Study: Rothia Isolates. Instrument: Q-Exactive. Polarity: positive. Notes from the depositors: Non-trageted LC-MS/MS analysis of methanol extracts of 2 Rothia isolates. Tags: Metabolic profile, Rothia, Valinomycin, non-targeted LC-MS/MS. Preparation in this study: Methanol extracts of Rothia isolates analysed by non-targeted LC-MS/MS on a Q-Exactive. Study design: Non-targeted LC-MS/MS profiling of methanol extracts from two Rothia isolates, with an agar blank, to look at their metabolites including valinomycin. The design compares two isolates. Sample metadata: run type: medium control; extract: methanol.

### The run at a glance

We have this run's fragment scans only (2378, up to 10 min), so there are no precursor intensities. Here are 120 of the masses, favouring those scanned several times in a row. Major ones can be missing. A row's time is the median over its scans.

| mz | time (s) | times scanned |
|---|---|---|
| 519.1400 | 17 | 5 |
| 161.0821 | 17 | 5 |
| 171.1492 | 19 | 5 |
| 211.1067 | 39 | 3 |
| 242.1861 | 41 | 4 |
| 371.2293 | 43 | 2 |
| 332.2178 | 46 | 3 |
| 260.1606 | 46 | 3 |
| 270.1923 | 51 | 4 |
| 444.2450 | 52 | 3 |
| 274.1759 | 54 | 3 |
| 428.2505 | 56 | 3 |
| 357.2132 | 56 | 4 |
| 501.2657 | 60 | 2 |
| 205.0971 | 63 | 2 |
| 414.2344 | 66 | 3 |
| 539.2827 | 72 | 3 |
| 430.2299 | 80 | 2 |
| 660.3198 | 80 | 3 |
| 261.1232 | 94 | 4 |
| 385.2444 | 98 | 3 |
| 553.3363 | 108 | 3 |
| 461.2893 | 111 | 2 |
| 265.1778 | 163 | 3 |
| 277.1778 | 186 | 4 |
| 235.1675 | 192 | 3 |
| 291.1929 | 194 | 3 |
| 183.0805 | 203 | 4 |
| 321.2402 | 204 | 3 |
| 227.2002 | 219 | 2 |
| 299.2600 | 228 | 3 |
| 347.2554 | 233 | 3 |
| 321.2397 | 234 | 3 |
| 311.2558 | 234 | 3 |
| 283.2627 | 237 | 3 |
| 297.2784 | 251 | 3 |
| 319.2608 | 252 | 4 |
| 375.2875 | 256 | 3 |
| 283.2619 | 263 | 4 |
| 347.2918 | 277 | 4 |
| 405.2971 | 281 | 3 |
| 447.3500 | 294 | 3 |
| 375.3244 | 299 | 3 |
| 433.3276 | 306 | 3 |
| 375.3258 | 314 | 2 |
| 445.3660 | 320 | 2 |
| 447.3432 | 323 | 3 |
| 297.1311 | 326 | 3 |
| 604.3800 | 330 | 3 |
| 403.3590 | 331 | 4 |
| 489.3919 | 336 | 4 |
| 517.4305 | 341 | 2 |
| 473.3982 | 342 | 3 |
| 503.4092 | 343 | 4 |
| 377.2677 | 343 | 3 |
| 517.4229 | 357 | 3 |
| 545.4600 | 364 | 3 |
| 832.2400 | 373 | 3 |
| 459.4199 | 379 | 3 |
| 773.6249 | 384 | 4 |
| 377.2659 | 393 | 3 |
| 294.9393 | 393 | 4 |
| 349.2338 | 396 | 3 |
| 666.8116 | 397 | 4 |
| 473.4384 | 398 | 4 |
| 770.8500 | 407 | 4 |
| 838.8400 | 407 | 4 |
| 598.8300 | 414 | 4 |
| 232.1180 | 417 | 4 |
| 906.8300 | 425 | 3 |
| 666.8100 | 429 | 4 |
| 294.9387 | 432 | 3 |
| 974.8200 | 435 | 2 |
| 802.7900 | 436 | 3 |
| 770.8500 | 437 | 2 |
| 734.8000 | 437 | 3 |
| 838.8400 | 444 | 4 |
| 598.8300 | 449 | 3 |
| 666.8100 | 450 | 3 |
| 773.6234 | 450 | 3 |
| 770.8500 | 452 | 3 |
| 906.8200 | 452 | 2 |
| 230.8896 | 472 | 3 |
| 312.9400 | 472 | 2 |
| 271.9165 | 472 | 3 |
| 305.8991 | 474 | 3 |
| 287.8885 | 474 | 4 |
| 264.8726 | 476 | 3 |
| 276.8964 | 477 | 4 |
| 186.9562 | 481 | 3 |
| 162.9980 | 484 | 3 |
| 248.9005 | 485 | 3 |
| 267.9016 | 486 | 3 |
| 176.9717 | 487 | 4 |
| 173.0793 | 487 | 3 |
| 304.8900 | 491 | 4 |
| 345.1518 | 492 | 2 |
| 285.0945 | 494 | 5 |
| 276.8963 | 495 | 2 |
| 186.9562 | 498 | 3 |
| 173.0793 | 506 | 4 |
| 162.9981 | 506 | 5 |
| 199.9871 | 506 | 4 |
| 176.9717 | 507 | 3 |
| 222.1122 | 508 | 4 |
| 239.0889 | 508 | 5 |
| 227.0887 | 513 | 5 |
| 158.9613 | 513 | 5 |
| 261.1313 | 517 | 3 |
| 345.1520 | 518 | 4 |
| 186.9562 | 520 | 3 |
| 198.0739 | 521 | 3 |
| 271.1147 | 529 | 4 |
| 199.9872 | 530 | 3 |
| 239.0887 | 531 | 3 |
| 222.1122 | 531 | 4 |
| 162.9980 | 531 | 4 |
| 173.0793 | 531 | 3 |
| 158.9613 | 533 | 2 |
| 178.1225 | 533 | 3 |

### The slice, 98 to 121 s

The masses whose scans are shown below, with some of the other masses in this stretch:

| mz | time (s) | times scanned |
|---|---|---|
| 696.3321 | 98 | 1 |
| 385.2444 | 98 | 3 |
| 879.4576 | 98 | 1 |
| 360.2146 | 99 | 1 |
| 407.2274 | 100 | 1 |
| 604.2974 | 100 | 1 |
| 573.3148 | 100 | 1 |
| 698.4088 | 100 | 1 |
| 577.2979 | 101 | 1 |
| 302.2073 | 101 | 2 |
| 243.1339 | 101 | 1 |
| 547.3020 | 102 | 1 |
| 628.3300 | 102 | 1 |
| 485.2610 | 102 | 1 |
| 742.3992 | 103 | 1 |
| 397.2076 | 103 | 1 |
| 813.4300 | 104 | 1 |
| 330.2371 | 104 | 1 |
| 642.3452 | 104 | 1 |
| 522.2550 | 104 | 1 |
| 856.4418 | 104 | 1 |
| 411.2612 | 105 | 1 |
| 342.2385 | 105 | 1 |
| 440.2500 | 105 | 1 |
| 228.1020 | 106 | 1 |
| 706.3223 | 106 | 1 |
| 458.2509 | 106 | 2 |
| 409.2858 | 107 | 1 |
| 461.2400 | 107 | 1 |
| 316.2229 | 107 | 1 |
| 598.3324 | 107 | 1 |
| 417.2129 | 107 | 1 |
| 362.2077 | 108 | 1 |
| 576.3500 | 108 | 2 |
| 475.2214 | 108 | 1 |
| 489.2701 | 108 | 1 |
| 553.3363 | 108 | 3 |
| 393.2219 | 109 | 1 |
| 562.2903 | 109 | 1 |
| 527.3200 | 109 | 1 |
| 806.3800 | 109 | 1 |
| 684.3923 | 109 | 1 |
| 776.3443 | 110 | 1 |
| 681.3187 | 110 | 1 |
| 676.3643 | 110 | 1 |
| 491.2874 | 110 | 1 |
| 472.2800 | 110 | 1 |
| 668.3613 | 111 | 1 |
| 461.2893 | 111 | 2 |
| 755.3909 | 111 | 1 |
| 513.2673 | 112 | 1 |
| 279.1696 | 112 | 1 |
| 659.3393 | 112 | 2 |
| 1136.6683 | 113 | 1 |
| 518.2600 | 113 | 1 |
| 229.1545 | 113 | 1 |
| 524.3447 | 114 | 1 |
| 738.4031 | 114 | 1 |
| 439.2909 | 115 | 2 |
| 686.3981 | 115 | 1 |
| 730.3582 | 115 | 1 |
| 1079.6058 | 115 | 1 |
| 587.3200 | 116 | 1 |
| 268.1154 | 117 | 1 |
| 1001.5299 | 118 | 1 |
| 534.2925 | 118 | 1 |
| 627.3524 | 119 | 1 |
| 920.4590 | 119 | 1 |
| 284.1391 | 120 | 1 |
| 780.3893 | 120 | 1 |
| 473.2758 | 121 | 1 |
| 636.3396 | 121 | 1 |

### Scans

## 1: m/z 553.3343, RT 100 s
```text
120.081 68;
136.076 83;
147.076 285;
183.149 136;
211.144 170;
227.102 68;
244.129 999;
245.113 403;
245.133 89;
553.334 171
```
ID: [M+H]+ of C26H44N6O7; a weak lead is CC(C)CC(N)C(=O)N1CCCC1C(=O)NC(C(=O)N1CCCC1C(=O)NC(CCC(N)=O)C(=O)O)C(C)C or something close to it. Estimated probability 0.58.
Peak assignments: m/z 120.081 C8H10N+ | m/z 136.076 C8H10NO+ | m/z 147.076 C5H11N2O3+ | m/z 183.149 C10H19N2O+ | m/z 211.144 C11H19N2O2+ | m/z 227.102 C10H15N2O4+ | m/z 244.129 C10H18N3O4+ | m/z 245.113 C10H17N2O5+ | m/z 553.334 C26H45N6O7+ (precursor)

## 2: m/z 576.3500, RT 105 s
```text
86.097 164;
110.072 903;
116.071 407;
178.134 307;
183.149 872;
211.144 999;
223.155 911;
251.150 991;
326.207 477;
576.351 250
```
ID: Likely formula C28H45N7O6 ([M+H]+, ion C28H46N7O6+). Estimated probability 0.98.
Peak assignments: m/z 86.097 C5H12N+ | m/z 110.072 C5H8N3+ | m/z 116.071 C5H10NO2+ | m/z 178.134 C10H16N3+ | m/z 183.149 C10H19N2O+ | m/z 211.144 C11H19N2O2+ | m/z 223.155 C11H19N4O+ | m/z 326.207 C16H28N3O4+ | m/z 576.351 C28H46N7O6+ (precursor)

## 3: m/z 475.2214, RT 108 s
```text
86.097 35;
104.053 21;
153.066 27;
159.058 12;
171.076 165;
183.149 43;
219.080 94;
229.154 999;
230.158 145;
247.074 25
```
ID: Ion formula C20H35N4O7S+; adduct and structure open. Estimated probability 1.00.
Peak assignments: m/z 171.076 C7H11N2O3+ | m/z 183.149 C10H19N2O+ | m/z 229.154 C11H21N2O3+

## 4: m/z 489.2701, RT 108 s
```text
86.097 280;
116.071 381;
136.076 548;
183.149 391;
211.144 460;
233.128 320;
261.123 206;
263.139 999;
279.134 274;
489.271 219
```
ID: Tentative formulas, best first: C25H37N4O6+ 0.22. Fragments with one fitting formula: 136.076 C8H10NO+, 116.071 C5H10NO2+, 86.097 C5H12N+. Often a marker: 136.076 (tyrosine immonium), 86.097 (leucine or isoleucine immonium); isomers are possible.

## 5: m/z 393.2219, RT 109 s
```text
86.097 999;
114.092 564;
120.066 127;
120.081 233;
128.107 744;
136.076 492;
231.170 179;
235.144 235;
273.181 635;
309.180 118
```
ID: Mass differences fit C6H10O5 to 231.170. Fragments with one fitting formula: 136.076 C8H10NO+, 128.107 C7H14NO+, 120.081 C8H10N+, 120.066 C4H10NO3+, 114.092 C6H12NO+, 86.097 C5H12N+. Often a marker: 136.076 (tyrosine immonium), 120.081 (phenylalanine immonium), 86.097 (leucine or isoleucine immonium); isomers are possible.

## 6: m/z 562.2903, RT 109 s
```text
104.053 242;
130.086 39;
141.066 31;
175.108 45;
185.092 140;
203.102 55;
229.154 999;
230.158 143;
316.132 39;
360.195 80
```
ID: Likely formula C24H43N5O8S ([M+H]+, ion C24H44N5O8S+). Estimated probability 0.91.
Peak assignments: m/z 104.053 C4H10NS+ | m/z 175.108 C7H15N2O3+ | m/z 185.092 C8H13N2O3+ | m/z 203.102 C8H15N2O4+ | m/z 229.154 C11H21N2O3+ | m/z 360.195 C16H30N3O4S+

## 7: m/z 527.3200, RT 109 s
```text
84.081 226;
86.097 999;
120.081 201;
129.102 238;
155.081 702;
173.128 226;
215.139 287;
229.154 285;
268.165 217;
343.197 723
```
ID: Fragments with one fitting formula: 173.128 C8H17N2O2+, 155.081 C7H11N2O2+, 129.102 C6H13N2O+, 120.081 C8H10N+, 86.097 C5H12N+, 84.081 C5H10N+. Often a marker: 120.081 (phenylalanine immonium), 86.097 (leucine or isoleucine immonium), 84.081 (lysine or pipecolate immonium); isomers are possible.

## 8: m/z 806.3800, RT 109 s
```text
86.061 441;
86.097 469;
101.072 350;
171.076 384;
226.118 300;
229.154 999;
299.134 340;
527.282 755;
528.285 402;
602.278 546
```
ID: Fragments with one fitting formula: 171.076 C7H11N2O3+, 86.097 C5H12N+, 86.061 C4H8NO+. Often a marker: 86.097 (leucine or isoleucine immonium); isomers are possible.

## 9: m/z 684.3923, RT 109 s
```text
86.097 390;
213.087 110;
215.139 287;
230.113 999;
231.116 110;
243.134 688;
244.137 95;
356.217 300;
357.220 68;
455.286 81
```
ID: Likely formula C31H53N7O10 ([M+H]+, ion C31H54N7O10+). Estimated probability 0.96. Class: Carboxylic acids and derivatives.
Peak assignments: m/z 86.097 C5H12N+ | m/z 213.087 C9H13N2O4+ | m/z 215.139 C10H19N2O3+ | m/z 230.113 C9H16N3O4+ | m/z 243.134 C11H19N2O4+ | m/z 356.217 C17H30N3O5+

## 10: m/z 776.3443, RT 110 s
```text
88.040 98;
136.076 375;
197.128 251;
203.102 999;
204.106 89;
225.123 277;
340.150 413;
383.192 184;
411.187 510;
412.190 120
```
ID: Likely formula C35H49N7O13 ([M+H]+, ion C35H50N7O13+). Estimated probability 0.95.
Chance of each structure for C35H49N7O13 [M+H]+: 10% CC(C)CC(NC(=O)C1CCC(=O)N1)C(=O)NC(CC(=O)O)C(=O)NC(C)C(=O)NC(Cc1ccc(O)cc1)C(=O)N1CCCC1C(=O)NC(CO)C(=O)O (in silico) | 90% not listed
Peak assignments: m/z 88.040 C3H6NO2+ | m/z 136.076 C8H10NO+ | m/z 197.128 C10H17N2O2+ | m/z 203.102 C8H15N2O4+ | m/z 225.123 C11H17N2O3+ | m/z 340.150 C15H22N3O6+

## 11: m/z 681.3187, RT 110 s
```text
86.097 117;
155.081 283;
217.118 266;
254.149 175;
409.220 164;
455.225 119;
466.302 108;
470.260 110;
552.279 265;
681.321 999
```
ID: [M+Na]+ of C32H46N6O9; a weak lead is CC(NC(=O)C(N)C(C)C)C(=O)N1CCCC1C(=O)NC(Cc1ccccc1)C(=O)N1CCCC1C(=O)NC(CCC(=O)O)C(=O)O or something close to it. This ion alone may not settle the call. Estimated probability 0.60.
Peak assignments: m/z 86.097 C5H12N+ | m/z 155.081 C7H11N2O2+ | m/z 254.149 C12H20N3O3+ | m/z 552.279 C27H39N5NaO6+ | m/z 681.321 C32H46N6NaO9+ (precursor)

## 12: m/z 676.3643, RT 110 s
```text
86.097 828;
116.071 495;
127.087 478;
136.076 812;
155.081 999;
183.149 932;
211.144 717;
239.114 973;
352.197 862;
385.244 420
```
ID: Elutes with scan 11, and together they fit one molecule, C32H46N6O9, as [M+Na]+ there and [M+NH4]+ here. Without that clue: Fragments with one fitting formula: 155.081 C7H11N2O2+, 136.076 C8H10NO+, 127.087 C6H11N2O+, 116.071 C5H10NO2+, 86.097 C5H12N+. Often a marker: 136.076 (tyrosine immonium), 86.097 (leucine or isoleucine immonium); isomers are possible.

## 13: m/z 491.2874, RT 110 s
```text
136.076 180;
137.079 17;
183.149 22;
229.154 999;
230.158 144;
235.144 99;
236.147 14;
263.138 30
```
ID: Ion formula C25H39N4O6+; adduct and structure open. Estimated probability 0.99.
Peak assignments: m/z 136.076 C8H10NO+ | m/z 229.154 C11H21N2O3+ | m/z 235.144 C13H19N2O2+

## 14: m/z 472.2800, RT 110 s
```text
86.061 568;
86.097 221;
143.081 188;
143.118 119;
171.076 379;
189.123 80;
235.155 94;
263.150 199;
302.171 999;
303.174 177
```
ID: Fragments with one fitting formula: 171.076 C7H11N2O3+, 143.118 C7H15N2O+, 143.081 C6H11N2O2+, 86.097 C5H12N+, 86.061 C4H8NO+. Often a marker: 86.097 (leucine or isoleucine immonium); isomers are possible.

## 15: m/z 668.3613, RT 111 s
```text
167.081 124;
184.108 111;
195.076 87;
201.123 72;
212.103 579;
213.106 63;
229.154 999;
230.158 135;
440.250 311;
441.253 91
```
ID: Likely formula C30H49N7O10 ([M+H]+, ion C30H50N7O10+). Estimated probability 1.00.
Peak assignments: m/z 167.081 C8H11N2O2+ | m/z 184.108 C8H14N3O2+ | m/z 195.076 C9H11N2O3+ | m/z 201.123 C9H17N2O3+ | m/z 212.103 C9H14N3O3+ | m/z 229.154 C11H21N2O3+

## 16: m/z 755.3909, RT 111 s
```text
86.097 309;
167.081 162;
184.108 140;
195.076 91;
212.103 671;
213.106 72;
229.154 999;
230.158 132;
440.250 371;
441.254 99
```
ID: Likely formula C33H54N8O12 ([M+H]+, ion C33H55N8O12+). Estimated probability 0.96.
Peak assignments: m/z 86.097 C5H12N+ | m/z 167.081 C8H11N2O2+ | m/z 184.108 C8H14N3O2+ | m/z 195.076 C9H11N2O3+ | m/z 212.103 C9H14N3O3+ | m/z 229.154 C11H21N2O3+

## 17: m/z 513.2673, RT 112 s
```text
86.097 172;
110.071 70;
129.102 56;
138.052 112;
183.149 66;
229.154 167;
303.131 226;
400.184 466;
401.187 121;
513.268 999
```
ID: Likely formula C25H38N4O6 ([M+Na]+, ion C25H38N4NaO6+). This ion alone may not settle the call. Estimated probability 0.90.
Peak assignments: m/z 86.097 C5H12N+ | m/z 110.071 C5H8N3+ | m/z 129.102 C6H13N2O+ | m/z 138.052 C5H9NNaO2+ | m/z 183.149 C10H19N2O+ | m/z 229.154 C11H21N2O3+ | m/z 400.184 C19H27N3NaO5+ | m/z 513.268 C25H38N4NaO6+ (precursor)

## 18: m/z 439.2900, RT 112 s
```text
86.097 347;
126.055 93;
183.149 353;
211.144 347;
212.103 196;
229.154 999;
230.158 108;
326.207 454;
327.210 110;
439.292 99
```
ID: Likely formula C22H38N4O5 ([M+H]+, ion C22H39N4O5+). Estimated probability 0.93.
Chance of each structure for C22H38N4O5 [M+H]+: 9% CC(C)CC(N)C(=O)N1CCCC1C(=O)N1CCCC1C(=O)NC(CC(C)C)C(=O)O | 7% CCC(C)C(N)C(=O)N1CCCC1C(=O)N1CCCC1C(=O)NC(CC(C)C)C(=O)O (in silico) | 4% CCC(C)C(NC(=O)C1CCCN1C(=O)C1CCCN1C(=O)C(N)CC(C)C)C(=O)O (in silico) | 4% CCC(C)C(N)C(=O)N1CCCC1C(=O)N1CCCC1C(=O)NC(C(=O)O)C(C)CC (in silico) | 76% not listed
Peak assignments: m/z 86.097 C5H12N+ | m/z 126.055 C6H8NO2+ | m/z 183.149 C10H19N2O+ | m/z 211.144 C11H19N2O2+ | m/z 212.103 C9H14N3O3+ | m/z 229.154 C11H21N2O3+ | m/z 326.207 C16H28N3O4+ | m/z 439.292 C22H39N4O5+ (precursor)

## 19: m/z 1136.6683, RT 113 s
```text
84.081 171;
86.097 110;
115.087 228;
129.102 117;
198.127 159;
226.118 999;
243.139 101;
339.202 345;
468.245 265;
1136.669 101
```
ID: Fragments with one fitting formula: 129.102 C6H13N2O+, 115.087 C5H11N2O+, 86.097 C5H12N+, 84.081 C5H10N+. Often a marker: 84.081 (lysine or pipecolate immonium); isomers are possible.

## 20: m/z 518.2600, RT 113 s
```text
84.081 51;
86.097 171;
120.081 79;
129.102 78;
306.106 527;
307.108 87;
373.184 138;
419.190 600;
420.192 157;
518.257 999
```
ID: Likely formula C23H37N5O7 ([M+Na]+, ion C23H37N5NaO7+). Estimated probability 0.96.
Peak assignments: m/z 84.081 C5H10N+ | m/z 86.097 C5H12N+ | m/z 120.081 C8H10N+ | m/z 129.102 C6H13N2O+ | m/z 373.184 C17H26N4NaO4+ | m/z 419.190 C18H28N4NaO6+ loss of C5H9NO | m/z 518.257 C23H37N5NaO7+ (precursor)

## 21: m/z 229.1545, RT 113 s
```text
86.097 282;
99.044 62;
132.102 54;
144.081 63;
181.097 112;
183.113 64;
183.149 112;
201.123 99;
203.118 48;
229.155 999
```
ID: Ion formula C11H21N2O3+; adduct and structure open. Estimated probability 0.98.
Peak assignments: m/z 86.097 C5H12N+ | m/z 99.044 C5H7O2+ | m/z 132.102 C6H14NO2+ loss of C5H7NO | m/z 144.081 C10H10N+ | m/z 181.097 C9H13N2O2+ | m/z 183.113 C9H15N2O2+ loss of C2H6O | m/z 183.149 C10H19N2O+ loss of CH2O2 | m/z 201.123 C9H17N2O3+ loss of C2H4 | m/z 229.155 C11H21N2O3+ (precursor)

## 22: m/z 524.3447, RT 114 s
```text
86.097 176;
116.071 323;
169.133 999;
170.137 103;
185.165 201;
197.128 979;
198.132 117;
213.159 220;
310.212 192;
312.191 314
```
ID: Likely formula C26H45N5O6 ([M+H]+, ion C26H46N5O6+). Estimated probability 1.00.
Chance of each structure for C26H45N5O6 [M+H]+: 45% CC(C)CC(NC(=O)C(N)C(C)C)C(=O)N1CCCC1C(=O)NC(C(=O)N1CCCC1C(=O)O)C(C)C | 5% CCC(C)C(NC(=O)C(N)C(C)C)C(=O)N1CCCC1C(=O)NC(C(=O)N1CCCC1C(=O)O)C(C)C (in silico) | 50% not listed
Peak assignments: m/z 86.097 C5H12N+ | m/z 116.071 C5H10NO2+ | m/z 169.133 C9H17N2O+ | m/z 185.165 C10H21N2O+ | m/z 197.128 C10H17N2O2+ | m/z 213.159 C11H21N2O2+ | m/z 310.212 C16H28N3O3+ | m/z 312.191 C15H26N3O4+

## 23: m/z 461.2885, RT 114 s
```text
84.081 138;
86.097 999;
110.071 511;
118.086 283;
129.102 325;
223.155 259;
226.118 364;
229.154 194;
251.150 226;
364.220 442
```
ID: Fragments with one fitting formula: 129.102 C6H13N2O+, 118.086 C5H12NO2+, 110.071 C5H8N3+, 86.097 C5H12N+, 84.081 C5H10N+. Often a marker: 110.071 (histidine immonium), 86.097 (leucine or isoleucine immonium); isomers are possible.

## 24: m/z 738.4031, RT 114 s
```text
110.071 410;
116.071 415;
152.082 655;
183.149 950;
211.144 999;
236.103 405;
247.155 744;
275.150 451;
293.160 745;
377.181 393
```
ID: Likely formula C34H55N7O11 ([M+H]+, ion C34H56N7O11+). Estimated probability 0.73.
Chance of each structure for C34H55N7O11 [M+H]+: 13% CC(C)CC(NC(=O)C1CCCN1C(=O)C(CC(C)C)NC(=O)C(Cc1cnc[nH]1)NCC(=O)C(O)C(O)C(O)CO)C(=O)N1CCCC1C(=O)O (in silico) | 87% not listed
Peak assignments: m/z 110.071 C5H8N3+ | m/z 116.071 C5H10NO2+ | m/z 152.082 C7H10N3O+ | m/z 183.149 C10H19N2O+ | m/z 211.144 C11H19N2O2+ | m/z 236.103 C11H14N3O3+

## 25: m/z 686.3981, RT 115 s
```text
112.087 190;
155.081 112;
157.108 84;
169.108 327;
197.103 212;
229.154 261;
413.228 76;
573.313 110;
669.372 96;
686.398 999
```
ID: [M+H]+ of C33H51N9O7; a weak lead is CCC(C)C(NC(=O)C1CCCN1C(=O)C(Cc1ccccc1)NC(=O)C1CCCN1C(=O)CNC(=O)C(N)CCCNC(=N)N)C(=O)O or something close to it. Estimated probability 0.68.
Peak assignments: m/z 112.087 C5H10N3+ | m/z 155.081 C7H11N2O2+ | m/z 157.108 C6H13N4O+ | m/z 169.108 C7H13N4O+ | m/z 197.103 C8H13N4O2+ | m/z 229.154 C11H21N2O3+ | m/z 573.313 C27H41N8O6+ | m/z 669.372 C33H49N8O7+ loss of NH3 | m/z 686.398 C33H52N9O7+ (precursor)

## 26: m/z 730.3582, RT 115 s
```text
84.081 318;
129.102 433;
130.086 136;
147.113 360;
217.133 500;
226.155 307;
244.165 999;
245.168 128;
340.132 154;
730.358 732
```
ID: Likely formula C35H51N7O8S ([M+H]+, ion C35H52N7O8S+). Estimated probability 0.97. Class: Carboxylic acids and derivatives.
Peak assignments: m/z 84.081 C5H10N+ | m/z 129.102 C6H13N2O+ | m/z 130.086 C6H12NO2+ | m/z 147.113 C6H15N2O2+ | m/z 217.133 C13H17N2O+ | m/z 226.155 C11H20N3O2+ | m/z 244.165 C11H22N3O3+ | m/z 340.132 C15H22N3O4S+ | m/z 730.358 C35H52N7O8S+ (precursor)

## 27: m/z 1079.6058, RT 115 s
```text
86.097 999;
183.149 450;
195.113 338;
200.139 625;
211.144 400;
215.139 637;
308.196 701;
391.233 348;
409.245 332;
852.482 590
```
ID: [M+H]+ of C49H82N12O15; a weak lead is CCC(C)C(NC(=O)C(N)CC(N)=O)C(=O)N1CCCC1C(=O)N1CCCC1C(=O)NC(CC(C)C)C(=O)NC(C(=O)NC(CCC(N)=O)C(=O)NC(C(=O)N1CCCC1C(=O)NC(C(=O)O)C(C)C)C(C)O)C(C)O or something close to it. Estimated probability 0.51.
Chance of each structure for C49H82N12O15 [M+H]+: 29% CCC(C)C(NC(=O)C(N)CC(N)=O)C(=O)N1CCCC1C(=O)N1CCCC1C(=O)NC(CC(C)C)C(=O)NC(C(=O)NC(CCC(N)=O)C(=O)NC(C(=O)N1CCCC1C(=O)NC(C(=O)O)C(C)C)C(C)O)C(C)O | 71% not listed
Peak assignments: m/z 86.097 C5H12N+ | m/z 183.149 C10H19N2O+ | m/z 195.113 C10H15N2O2+ | m/z 200.139 C9H18N3O2+ | m/z 211.144 C11H19N2O2+ | m/z 215.139 C10H19N2O3+ | m/z 308.196 C16H26N3O3+ | m/z 852.482 C39H66N9O12+

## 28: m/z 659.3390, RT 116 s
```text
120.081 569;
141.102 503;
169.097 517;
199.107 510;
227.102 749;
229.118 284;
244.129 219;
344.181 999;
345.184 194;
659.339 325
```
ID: Elutes with scan 11, and the two masses fit one molecule, C32H46N6O9, as [M+Na]+ there and [M+H]+ here. So this ion is probably C32H47N6O9+.
Chance of each structure for C32H46N6O9 [M+H]+: 23% CC(N)C(=O)N1CCCC1C(=O)NC(Cc1ccccc1)C(=O)N1CCCC1C(=O)NC(CCC(=O)O)C(=O)NC(C(=O)O)C(C)C (in silico) | 77% not listed
Peak assignments: m/z 120.081 C8H10N+ | m/z 141.102 C7H13N2O+ | m/z 169.097 C8H13N2O2+ | m/z 199.107 C9H15N2O3+ | m/z 227.102 C10H15N2O4+ | m/z 229.118 C10H17N2O4+ | m/z 244.129 C10H18N3O4+ | m/z 344.181 C15H26N3O6+ | m/z 659.339 C32H47N6O9+ (precursor)

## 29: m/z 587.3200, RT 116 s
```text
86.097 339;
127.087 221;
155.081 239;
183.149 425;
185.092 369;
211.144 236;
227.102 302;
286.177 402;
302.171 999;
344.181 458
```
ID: Fragments with one fitting formula: 155.081 C7H11N2O2+, 127.087 C6H11N2O+, 86.097 C5H12N+. Often a marker: 86.097 (leucine or isoleucine immonium); isomers are possible.

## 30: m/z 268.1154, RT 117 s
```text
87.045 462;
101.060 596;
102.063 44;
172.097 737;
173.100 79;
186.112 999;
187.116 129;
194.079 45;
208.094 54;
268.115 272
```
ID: Tentative formulas, best first: C11H19NNaO5+ 0.20; C11H17F3NO3+ 0.09. Fragments with one fitting formula: 172.097 C8H14NO3+, 101.060 C5H9O2+, 87.045 C4H7O2+.

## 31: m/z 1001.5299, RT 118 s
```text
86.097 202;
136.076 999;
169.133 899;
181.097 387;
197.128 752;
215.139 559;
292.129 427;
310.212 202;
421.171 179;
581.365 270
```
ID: [M+H]+ of C47H72N10O14; probably CC(C)CC(NC(=O)C(NC(=O)C1CCCN1C(=O)C(CCC(=O)O)NC(=O)C(CCC(N)=O)NC(=O)C(N)Cc1ccc(O)cc1)C(C)C)C(=O)NCC(=O)N1CCCC1C(=O)NC(C(=O)O)C(C)C or a near isomer. Estimated probability 0.70. Class: Carboxylic acids and derivatives.
Peak assignments: m/z 86.097 C5H12N+ | m/z 136.076 C8H10NO+ | m/z 169.133 C9H17N2O+ | m/z 181.097 C9H13N2O2+ | m/z 197.128 C10H17N2O2+ | m/z 215.139 C10H19N2O3+ | m/z 292.129 C14H18N3O4+ | m/z 310.212 C16H28N3O3+

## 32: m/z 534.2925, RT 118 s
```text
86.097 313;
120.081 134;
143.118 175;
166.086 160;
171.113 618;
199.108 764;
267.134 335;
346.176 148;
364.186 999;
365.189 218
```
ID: Ion formula probably C26H40N5O7+. Estimated probability 0.66.
Chance of each structure for C26H39N5O7 [M+H]+: 11% CC(C)CC(N)C(=O)NCC(=O)N1CCCC1C(=O)NC(C(=O)NC(Cc1ccccc1)C(=O)O)C(C)O (in silico) | 5% CC(N)C(=O)NC(C(=O)N1CCCC1C(=O)NC(C)(C)C(=O)NC(Cc1ccc(O)cc1)C(=O)O)C(C)C | 84% not listed
Peak assignments: m/z 86.097 C5H12N+ | m/z 120.081 C8H10N+ | m/z 143.118 C7H15N2O+ | m/z 166.086 C9H12NO2+ | m/z 171.113 C8H15N2O2+ | m/z 199.108 C9H15N2O3+ | m/z 267.134 C13H19N2O4+ | m/z 346.176 C18H24N3O4+ | m/z 364.186 C18H26N3O5+

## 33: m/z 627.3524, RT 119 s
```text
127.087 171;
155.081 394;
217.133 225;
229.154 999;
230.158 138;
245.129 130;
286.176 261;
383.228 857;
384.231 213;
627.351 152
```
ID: [M+H]+ of C32H46N6O7; probably Isoleucine, L-prolyl-phenylalanyl-prolylglycyl-prolyl-, CCC(C)C(NC(=O)C1CCCN1C(=O)CNC(=O)C1CCCN1C(=O)C(Cc1ccccc1)NC(=O)C1CCCN1)C(=O)O or a near isomer. Estimated probability 0.71. Class: Polypeptides.
Peak assignments: m/z 127.087 C6H11N2O+ | m/z 155.081 C7H11N2O2+ | m/z 217.133 C13H17N2O+ | m/z 229.154 C11H21N2O3+ | m/z 245.129 C14H17N2O2+ | m/z 286.176 C13H24N3O4+ | m/z 383.228 C18H31N4O5+ | m/z 627.351 C32H47N6O7+ (precursor)

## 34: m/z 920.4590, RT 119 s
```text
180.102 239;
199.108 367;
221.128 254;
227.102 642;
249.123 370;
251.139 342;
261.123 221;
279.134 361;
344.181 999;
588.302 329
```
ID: No annotation.

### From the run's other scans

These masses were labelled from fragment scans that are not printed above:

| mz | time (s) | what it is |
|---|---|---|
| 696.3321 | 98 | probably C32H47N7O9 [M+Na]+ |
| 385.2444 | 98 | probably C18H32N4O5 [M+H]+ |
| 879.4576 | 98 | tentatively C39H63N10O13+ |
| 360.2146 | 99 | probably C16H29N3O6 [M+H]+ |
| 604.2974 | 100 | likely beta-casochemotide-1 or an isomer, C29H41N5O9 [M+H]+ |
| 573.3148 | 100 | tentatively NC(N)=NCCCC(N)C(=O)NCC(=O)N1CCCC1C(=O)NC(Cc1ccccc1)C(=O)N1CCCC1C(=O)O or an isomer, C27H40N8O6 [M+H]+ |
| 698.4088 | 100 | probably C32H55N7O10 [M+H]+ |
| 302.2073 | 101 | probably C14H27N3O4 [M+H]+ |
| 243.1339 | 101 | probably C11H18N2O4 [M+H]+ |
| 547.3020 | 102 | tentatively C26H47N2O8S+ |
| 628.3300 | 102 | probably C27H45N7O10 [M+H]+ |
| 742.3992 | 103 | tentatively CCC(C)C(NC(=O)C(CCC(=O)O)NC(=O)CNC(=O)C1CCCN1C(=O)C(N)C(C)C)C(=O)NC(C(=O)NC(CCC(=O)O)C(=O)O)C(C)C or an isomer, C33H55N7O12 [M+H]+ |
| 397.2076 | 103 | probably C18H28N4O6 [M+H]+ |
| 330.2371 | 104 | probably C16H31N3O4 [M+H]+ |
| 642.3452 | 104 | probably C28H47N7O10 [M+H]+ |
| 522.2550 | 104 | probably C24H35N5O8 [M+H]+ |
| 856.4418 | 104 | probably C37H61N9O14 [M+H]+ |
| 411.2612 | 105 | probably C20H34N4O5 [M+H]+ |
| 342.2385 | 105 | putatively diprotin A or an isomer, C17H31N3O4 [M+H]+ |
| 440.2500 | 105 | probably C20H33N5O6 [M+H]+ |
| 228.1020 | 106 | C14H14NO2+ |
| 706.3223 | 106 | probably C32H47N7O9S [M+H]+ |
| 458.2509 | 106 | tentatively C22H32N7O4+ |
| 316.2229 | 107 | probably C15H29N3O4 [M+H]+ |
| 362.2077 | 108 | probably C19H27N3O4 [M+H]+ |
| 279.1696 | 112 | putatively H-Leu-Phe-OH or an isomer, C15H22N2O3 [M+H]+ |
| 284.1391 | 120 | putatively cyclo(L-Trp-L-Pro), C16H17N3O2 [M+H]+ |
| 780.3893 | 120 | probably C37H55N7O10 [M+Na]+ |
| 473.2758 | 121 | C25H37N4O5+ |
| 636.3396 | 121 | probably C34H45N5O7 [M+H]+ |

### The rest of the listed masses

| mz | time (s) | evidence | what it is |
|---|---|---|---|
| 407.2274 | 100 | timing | probably [M+Na]+ of the molecule that gives 385.2444 (C18H32N4O5) |
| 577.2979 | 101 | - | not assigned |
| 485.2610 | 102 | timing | probably [2M+H]+ of the molecule that gives 243.1339 (C11H18N2O4) |
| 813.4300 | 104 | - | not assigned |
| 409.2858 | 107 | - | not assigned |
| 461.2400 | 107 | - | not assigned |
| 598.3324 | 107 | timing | probably [M+Na]+ of the molecule that gives 576.3500 (C28H45N7O6) |
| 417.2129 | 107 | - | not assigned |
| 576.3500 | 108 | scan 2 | probably C28H45N7O6 [M+H]+ |
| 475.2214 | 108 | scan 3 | C20H35N4O7S+ |
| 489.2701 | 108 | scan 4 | not assigned |
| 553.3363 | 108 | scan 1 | tentatively CC(C)CC(N)C(=O)N1CCCC1C(=O)NC(C(=O)N1CCCC1C(=O)NC(CCC(N)=O)C(=O)O)C(C)C or an isomer, C26H44N6O7 [M+H]+ |
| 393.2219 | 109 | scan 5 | not assigned |
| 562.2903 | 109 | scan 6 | probably C24H43N5O8S [M+H]+ |
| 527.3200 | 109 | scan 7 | not assigned |
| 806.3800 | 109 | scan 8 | not assigned |
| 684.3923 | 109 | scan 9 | probably C31H53N7O10 [M+H]+ |
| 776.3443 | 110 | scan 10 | probably C35H49N7O13 [M+H]+ |
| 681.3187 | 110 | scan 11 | tentatively CC(NC(=O)C(N)C(C)C)C(=O)N1CCCC1C(=O)NC(Cc1ccccc1)C(=O)N1CCCC1C(=O)NC(CCC(=O)O)C(=O)O or an isomer, C32H46N6O9 [M+Na]+ |
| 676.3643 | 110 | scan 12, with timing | probably [M+NH4]+ of the molecule that gives 681.3187 (C32H46N6O9) |
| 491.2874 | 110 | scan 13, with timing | probably [M+H]+ of the molecule that gives 513.2673 (C25H38N4O6) |
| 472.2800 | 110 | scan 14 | not assigned |
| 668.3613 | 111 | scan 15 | probably C30H49N7O10 [M+H]+ |
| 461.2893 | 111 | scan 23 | not assigned |
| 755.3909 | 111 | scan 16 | probably C33H54N8O12 [M+H]+ |
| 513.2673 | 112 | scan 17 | probably C25H38N4O6 [M+Na]+ |
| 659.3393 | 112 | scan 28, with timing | probably [M+H]+ of the molecule that gives 681.3187 (C32H46N6O9) |
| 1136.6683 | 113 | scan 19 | not assigned |
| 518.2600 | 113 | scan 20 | probably C23H37N5O7 [M+Na]+ |
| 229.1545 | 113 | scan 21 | C11H21N2O3+ |
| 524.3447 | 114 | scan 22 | probably C26H45N5O6 [M+H]+ |
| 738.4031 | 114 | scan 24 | probably C34H55N7O11 [M+H]+ |
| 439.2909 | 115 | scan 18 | probably C22H38N4O5 [M+H]+ |
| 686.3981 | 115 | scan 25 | tentatively CCC(C)C(NC(=O)C1CCCN1C(=O)C(Cc1ccccc1)NC(=O)C1CCCN1C(=O)CNC(=O)C(N)CCCNC(=N)N)C(=O)O or an isomer, C33H51N9O7 [M+H]+ |
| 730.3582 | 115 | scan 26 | probably C35H51N7O8S [M+H]+ |
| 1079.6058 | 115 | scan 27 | tentatively CCC(C)C(NC(=O)C(N)CC(N)=O)C(=O)N1CCCC1C(=O)N1CCCC1C(=O)NC(CC(C)C)C(=O)NC(C(=O)NC(CCC(N)=O)C(=O)NC(C(=O)N1CCCC1C(=O)NC(C(=O)O)C(C)C)C(C)O)C(C)O or an isomer, C49H82N12O15 [M+H]+ |
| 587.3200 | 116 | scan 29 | not assigned |
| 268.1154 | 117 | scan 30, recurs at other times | not assigned (perhaps background, or a peak's tail) |
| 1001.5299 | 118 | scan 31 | likely CC(C)CC(NC(=O)C(NC(=O)C1CCCN1C(=O)C(CCC(=O)O)NC(=O)C(CCC(N)=O)NC(=O)C(N)Cc1ccc(O)cc1)C(C)C)C(=O)NCC(=O)N1CCCC1C(=O)NC(C(=O)O)C(C)C or an isomer, C47H72N10O14 [M+H]+ |
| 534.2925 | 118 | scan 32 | tentatively C26H40N5O7+ |
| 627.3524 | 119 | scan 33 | likely Isoleucine, L-prolyl-phenylalanyl-prolylglycyl-prolyl- or an isomer, C32H46N6O7 [M+H]+ |
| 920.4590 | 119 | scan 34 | not assigned |

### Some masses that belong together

- At 98 s, 2 masses probably come from one molecule, C18H32N4O5: 385.2444 [M+H]+ and 407.2274 [M+Na]+.
- At 101 s, 2 masses probably come from one molecule, C11H18N2O4: 243.1339 [M+H]+ and 485.2610 [2M+H]+.
- At 108 s, 2 masses probably come from one molecule, C28H45N7O6: 576.3500 [M+H]+ and 598.3324 [M+Na]+.
- At 110 s, 3 masses probably come from one molecule, tentatively CC(NC(=O)C(N)C(C)C)C(=O)N1CCCC1C(=O)NC(Cc1ccccc1)C(=O)N1CCCC1C(=O)NC(CCC(=O)O)C(=O)O or an isomer (C32H46N6O9): 681.3187 [M+Na]+, 659.3393 [M+H]+ and 676.3643 [M+NH4]+.
- At 112 s, 2 masses probably come from one molecule, C25H38N4O6: 513.2673 [M+Na]+ and 491.2874 [M+H]+.